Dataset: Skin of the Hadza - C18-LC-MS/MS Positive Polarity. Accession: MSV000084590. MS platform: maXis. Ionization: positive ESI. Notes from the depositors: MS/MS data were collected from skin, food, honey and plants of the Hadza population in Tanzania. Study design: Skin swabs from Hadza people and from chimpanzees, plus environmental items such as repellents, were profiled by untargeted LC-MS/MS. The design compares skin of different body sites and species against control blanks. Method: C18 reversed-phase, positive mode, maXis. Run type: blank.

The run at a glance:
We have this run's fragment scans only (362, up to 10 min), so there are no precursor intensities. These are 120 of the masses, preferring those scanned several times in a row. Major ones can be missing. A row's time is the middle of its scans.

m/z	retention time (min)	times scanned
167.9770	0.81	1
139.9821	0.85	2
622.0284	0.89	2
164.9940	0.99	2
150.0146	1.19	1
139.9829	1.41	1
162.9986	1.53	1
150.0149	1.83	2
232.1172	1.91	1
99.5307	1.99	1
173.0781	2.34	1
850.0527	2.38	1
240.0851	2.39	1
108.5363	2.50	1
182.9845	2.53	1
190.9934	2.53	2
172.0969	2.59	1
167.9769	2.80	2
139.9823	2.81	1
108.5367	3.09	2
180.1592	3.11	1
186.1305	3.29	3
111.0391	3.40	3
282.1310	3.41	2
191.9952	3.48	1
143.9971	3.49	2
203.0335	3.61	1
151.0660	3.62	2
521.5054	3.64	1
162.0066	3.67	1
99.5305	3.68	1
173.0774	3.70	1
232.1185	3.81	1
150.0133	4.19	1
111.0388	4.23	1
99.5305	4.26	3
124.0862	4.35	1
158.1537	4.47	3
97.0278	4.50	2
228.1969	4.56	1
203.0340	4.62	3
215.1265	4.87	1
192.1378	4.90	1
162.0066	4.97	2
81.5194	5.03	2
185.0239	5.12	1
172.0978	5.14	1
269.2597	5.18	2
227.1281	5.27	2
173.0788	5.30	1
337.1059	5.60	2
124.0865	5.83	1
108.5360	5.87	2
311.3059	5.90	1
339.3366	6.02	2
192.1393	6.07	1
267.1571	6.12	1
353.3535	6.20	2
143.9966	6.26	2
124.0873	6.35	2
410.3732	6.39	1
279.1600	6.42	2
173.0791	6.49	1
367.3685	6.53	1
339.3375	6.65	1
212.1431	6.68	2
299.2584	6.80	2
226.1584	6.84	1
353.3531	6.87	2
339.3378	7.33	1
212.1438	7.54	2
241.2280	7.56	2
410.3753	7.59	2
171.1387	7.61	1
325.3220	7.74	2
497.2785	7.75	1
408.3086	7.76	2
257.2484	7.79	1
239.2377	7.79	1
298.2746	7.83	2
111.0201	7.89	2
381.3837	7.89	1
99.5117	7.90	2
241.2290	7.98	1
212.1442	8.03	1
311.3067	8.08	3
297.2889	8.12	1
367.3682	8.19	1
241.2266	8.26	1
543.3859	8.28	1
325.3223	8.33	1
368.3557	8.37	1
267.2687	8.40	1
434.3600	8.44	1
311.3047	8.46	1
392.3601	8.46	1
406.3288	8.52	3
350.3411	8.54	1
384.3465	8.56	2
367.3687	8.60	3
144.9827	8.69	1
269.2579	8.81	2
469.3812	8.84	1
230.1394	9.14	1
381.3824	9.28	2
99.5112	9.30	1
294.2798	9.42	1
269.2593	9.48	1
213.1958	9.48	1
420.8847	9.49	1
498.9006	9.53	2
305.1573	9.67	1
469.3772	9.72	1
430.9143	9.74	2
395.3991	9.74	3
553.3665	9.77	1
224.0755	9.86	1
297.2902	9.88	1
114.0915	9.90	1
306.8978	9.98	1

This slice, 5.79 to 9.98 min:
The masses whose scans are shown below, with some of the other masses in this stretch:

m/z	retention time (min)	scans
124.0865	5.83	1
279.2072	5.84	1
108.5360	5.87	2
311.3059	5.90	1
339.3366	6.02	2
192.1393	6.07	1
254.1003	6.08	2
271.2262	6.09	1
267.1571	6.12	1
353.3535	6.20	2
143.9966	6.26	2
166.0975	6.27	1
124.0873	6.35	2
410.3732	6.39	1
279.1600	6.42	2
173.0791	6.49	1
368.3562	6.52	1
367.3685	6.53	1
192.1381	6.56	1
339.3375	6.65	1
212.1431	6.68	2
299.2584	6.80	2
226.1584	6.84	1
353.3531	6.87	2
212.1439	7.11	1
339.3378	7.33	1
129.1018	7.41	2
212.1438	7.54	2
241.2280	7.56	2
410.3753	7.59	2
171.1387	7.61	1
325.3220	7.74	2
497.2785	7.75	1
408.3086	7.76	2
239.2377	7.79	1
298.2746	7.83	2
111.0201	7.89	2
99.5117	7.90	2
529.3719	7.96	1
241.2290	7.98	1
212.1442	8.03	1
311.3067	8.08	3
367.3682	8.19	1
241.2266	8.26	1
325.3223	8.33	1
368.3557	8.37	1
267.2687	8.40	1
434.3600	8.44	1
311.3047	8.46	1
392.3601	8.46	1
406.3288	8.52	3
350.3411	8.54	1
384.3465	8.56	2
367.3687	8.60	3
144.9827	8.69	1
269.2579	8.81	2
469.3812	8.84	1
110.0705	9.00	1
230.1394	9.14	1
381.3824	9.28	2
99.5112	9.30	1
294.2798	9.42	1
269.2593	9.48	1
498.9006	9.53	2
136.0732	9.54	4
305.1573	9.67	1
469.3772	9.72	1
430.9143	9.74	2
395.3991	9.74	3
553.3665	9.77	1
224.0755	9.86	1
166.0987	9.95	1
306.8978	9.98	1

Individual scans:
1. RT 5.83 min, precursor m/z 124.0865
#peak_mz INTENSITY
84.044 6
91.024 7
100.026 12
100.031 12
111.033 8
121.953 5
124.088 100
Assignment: Tentative composition C6H10N3+. A better scan would help confirm this.

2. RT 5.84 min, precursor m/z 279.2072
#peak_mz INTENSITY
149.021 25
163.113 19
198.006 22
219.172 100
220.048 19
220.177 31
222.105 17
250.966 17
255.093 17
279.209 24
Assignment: Tentative composition C16H27N2O2+. A better scan would help confirm this. Much of the strong signal is not assigned to this ion.

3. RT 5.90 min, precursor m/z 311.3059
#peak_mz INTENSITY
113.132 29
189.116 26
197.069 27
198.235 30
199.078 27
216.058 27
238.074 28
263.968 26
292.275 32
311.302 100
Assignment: By mass alone: 113.132 C8H17+. No formula scored well. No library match.

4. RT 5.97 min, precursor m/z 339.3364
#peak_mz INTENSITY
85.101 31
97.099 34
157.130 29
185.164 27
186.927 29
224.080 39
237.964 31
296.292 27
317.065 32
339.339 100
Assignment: By mass alone: 85.101 C6H13+. No formula scored well. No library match.

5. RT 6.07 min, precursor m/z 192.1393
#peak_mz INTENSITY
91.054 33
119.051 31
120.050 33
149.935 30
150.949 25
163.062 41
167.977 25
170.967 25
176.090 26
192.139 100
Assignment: Tentative composition C12H18NO+. Much of the strong signal is not assigned to this ion.

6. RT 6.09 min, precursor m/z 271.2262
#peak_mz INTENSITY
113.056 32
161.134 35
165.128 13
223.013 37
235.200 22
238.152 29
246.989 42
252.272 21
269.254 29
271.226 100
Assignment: Tentative composition C16H31O3+. A better scan would help confirm this. Much of the strong signal is not assigned to this ion.

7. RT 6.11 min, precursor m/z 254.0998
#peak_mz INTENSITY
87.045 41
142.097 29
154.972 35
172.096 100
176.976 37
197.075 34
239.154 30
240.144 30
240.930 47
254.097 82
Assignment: By mass alone: 87.045 C4H7O2+. No formula scored well. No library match.

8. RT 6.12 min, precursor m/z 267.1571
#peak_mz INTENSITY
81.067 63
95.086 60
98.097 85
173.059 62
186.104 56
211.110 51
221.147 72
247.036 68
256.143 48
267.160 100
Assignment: By mass alone: 98.097 C6H12N+, 95.086 C7H11+. No formula scored well. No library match.

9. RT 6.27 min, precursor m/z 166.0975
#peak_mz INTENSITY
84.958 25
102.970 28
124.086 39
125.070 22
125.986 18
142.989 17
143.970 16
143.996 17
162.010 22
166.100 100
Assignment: Precursor loses C2H2O to 124.086. Ion formula C8H12N3O+; adduct and structure open. A better scan would help confirm this.

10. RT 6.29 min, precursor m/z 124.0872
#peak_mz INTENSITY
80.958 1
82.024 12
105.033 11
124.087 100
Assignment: Ion formula C6H10N3+; adduct and structure open. A better scan would help confirm this.

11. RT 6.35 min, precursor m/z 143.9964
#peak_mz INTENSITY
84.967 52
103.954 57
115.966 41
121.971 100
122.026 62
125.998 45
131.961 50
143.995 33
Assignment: Likely inorganic or metal-containing ion. A better scan would help confirm this.

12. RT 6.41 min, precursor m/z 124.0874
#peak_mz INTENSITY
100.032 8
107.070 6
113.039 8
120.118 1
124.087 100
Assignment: Ion formula C6H10N3+; adduct and structure open. A better scan would help confirm this.

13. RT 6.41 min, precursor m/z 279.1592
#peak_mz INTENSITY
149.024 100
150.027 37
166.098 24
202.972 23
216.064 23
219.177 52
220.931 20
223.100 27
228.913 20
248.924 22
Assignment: Tentative composition C16H23O4+. A better scan would help confirm this.

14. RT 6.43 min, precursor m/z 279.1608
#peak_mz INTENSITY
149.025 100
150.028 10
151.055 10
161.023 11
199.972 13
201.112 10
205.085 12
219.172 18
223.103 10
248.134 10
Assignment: C16H23O4+; most likely C16H22O4 as [M+H]+. No structure assigned. Much of the strong signal is not assigned to this ion.

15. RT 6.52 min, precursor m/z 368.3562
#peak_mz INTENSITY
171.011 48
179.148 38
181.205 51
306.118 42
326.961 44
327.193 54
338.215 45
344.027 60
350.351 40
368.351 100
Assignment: Tentative composition C23H46NO2+. A better scan would help confirm this. Much of the strong signal is not assigned to this ion.

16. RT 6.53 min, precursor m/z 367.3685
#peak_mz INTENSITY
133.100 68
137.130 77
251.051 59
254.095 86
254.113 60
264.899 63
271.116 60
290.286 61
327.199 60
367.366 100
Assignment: No formula scored well. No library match.

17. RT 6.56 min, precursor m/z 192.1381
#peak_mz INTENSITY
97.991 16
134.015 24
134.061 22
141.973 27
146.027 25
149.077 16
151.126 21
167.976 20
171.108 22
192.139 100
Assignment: Tentative composition C12H18NO+. A better scan would help confirm this. Much of the strong signal is not assigned to this ion.

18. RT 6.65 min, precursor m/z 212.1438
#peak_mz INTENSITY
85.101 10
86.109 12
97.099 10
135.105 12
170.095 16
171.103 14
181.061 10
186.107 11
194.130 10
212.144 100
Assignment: C15H18N+; most likely C15H17N as [M+H]+. No structure assigned.

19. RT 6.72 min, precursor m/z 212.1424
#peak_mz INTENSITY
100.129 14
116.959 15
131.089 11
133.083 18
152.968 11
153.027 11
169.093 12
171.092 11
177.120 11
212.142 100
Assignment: Tentative composition C15H18N+. A better scan would help confirm this. Much of the strong signal is not assigned to this ion.

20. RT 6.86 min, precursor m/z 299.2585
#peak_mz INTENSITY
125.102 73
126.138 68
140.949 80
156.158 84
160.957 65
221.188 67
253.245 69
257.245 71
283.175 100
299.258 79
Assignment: Ion formula C18H35O3+; adduct and structure open. A better scan would help confirm this. Much of the strong signal is not assigned to this ion.

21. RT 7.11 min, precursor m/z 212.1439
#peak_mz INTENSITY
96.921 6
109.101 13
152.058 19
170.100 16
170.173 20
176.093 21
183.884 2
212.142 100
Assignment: Tentative composition C15H18N+.

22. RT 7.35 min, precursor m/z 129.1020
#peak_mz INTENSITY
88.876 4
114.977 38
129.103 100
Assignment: Tentative composition C6H13N2O+. A better scan would help confirm this.

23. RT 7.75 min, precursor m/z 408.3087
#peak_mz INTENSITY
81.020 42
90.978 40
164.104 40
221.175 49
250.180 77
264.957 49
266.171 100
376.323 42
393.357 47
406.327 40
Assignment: Tentative composition C24H42NO4+. A better scan would help confirm this. Much of the strong signal is not assigned to this ion.

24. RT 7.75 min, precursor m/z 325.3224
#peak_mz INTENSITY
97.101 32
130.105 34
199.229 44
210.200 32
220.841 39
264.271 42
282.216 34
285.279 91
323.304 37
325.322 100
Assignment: By mass alone: 97.101 C7H13+. No formula scored well. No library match.

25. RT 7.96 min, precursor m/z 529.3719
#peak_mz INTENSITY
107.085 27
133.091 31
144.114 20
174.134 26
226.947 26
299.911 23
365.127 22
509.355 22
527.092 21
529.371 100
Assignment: No formula scored well. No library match.

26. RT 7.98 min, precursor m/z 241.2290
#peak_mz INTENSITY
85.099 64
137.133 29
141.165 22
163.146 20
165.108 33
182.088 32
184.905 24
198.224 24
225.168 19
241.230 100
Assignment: Precursor loses HNCO to 198.224. By mass alone: 141.165 C10H21+, 137.133 C10H17+. No formula scored well. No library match.

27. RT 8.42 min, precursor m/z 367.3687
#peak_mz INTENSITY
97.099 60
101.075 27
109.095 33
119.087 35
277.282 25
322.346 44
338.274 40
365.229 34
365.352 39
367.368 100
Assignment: Precursor loses CH3NO to 322.346. By mass alone: 119.087 C9H11+. No formula scored well. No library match.

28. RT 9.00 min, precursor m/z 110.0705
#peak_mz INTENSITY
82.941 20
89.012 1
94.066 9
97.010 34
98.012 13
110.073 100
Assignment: Tentative composition C5H8N3+. A better scan would help confirm this.

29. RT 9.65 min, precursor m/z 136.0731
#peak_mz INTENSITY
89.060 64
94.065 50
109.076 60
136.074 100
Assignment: Ion formula C6H11NNaO+; adduct and structure open. Another ion of the same compound would help confirm this.

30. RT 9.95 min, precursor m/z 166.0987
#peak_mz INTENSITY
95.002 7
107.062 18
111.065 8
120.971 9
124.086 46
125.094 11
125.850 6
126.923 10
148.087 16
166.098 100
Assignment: Tentative composition C8H12N3O+.
Ranked candidates for C8H11N3O [M+H]+:
  0.19 N-(4,6-dimethylpyrimidin-2-yl)acetamide, CC(=O)Nc1nc(C)cc(C)n1
  0.81 something else

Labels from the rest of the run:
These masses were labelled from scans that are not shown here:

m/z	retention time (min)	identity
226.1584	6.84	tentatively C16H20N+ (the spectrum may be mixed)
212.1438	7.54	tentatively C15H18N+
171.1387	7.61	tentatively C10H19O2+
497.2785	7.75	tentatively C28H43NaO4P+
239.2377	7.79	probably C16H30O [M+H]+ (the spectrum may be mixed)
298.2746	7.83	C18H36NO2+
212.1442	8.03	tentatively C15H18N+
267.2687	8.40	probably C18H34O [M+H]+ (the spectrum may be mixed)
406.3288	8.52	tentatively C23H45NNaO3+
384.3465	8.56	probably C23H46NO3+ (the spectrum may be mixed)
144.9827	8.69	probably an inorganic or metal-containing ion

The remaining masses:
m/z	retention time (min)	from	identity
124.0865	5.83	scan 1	tentatively C6H10N3+
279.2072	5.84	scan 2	tentatively C16H27N2O2+ (the spectrum may be mixed)
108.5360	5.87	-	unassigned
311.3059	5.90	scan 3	unassigned
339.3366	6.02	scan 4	unassigned
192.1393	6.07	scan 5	tentatively C12H18NO+ (the spectrum may be mixed)
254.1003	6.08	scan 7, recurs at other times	unassigned (perhaps background, or a peak's tail)
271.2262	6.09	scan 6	tentatively C16H31O3+ (the spectrum may be mixed)
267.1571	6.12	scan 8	unassigned
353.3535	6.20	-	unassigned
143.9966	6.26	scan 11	probably an inorganic or metal-containing ion
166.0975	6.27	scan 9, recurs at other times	probably C8H12N3O+ (perhaps background, or a peak's tail)
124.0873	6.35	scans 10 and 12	probably C6H10N3+
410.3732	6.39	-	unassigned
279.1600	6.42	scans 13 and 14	probably C16H22O4 [M+H]+ (the spectrum may be mixed)
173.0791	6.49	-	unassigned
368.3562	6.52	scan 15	tentatively C23H46NO2+ (the spectrum may be mixed)
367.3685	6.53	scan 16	unassigned
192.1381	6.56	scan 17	tentatively C12H18NO+ (the spectrum may be mixed)
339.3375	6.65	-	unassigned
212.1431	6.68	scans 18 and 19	probably C15H17N [M+H]+
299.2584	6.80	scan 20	probably C18H35O3+ (the spectrum may be mixed)
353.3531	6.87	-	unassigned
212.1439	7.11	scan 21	tentatively C15H18N+
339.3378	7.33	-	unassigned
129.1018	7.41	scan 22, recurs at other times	tentatively C6H13N2O+ (perhaps background, or a peak's tail)
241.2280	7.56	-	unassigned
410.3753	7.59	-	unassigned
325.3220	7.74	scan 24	unassigned
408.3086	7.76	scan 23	tentatively C24H42NO4+ (the spectrum may be mixed)
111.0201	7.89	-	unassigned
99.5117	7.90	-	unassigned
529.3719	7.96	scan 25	unassigned
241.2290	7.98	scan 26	unassigned
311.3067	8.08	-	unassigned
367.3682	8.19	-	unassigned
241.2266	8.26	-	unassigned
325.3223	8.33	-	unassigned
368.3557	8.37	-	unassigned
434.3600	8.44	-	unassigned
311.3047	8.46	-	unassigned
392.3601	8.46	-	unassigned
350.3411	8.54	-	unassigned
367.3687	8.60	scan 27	unassigned
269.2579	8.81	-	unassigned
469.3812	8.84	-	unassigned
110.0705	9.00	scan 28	tentatively C5H8N3+
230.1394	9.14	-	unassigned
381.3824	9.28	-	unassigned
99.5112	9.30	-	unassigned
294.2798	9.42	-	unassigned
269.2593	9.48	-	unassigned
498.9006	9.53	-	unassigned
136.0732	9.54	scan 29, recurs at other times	probably C6H11NNaO+ (perhaps background, or a peak's tail)
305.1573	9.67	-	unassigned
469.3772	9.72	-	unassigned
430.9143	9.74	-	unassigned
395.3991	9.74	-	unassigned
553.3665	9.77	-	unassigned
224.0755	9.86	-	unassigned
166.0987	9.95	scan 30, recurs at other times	tentatively C8H12N3O+ (perhaps background, or a peak's tail)
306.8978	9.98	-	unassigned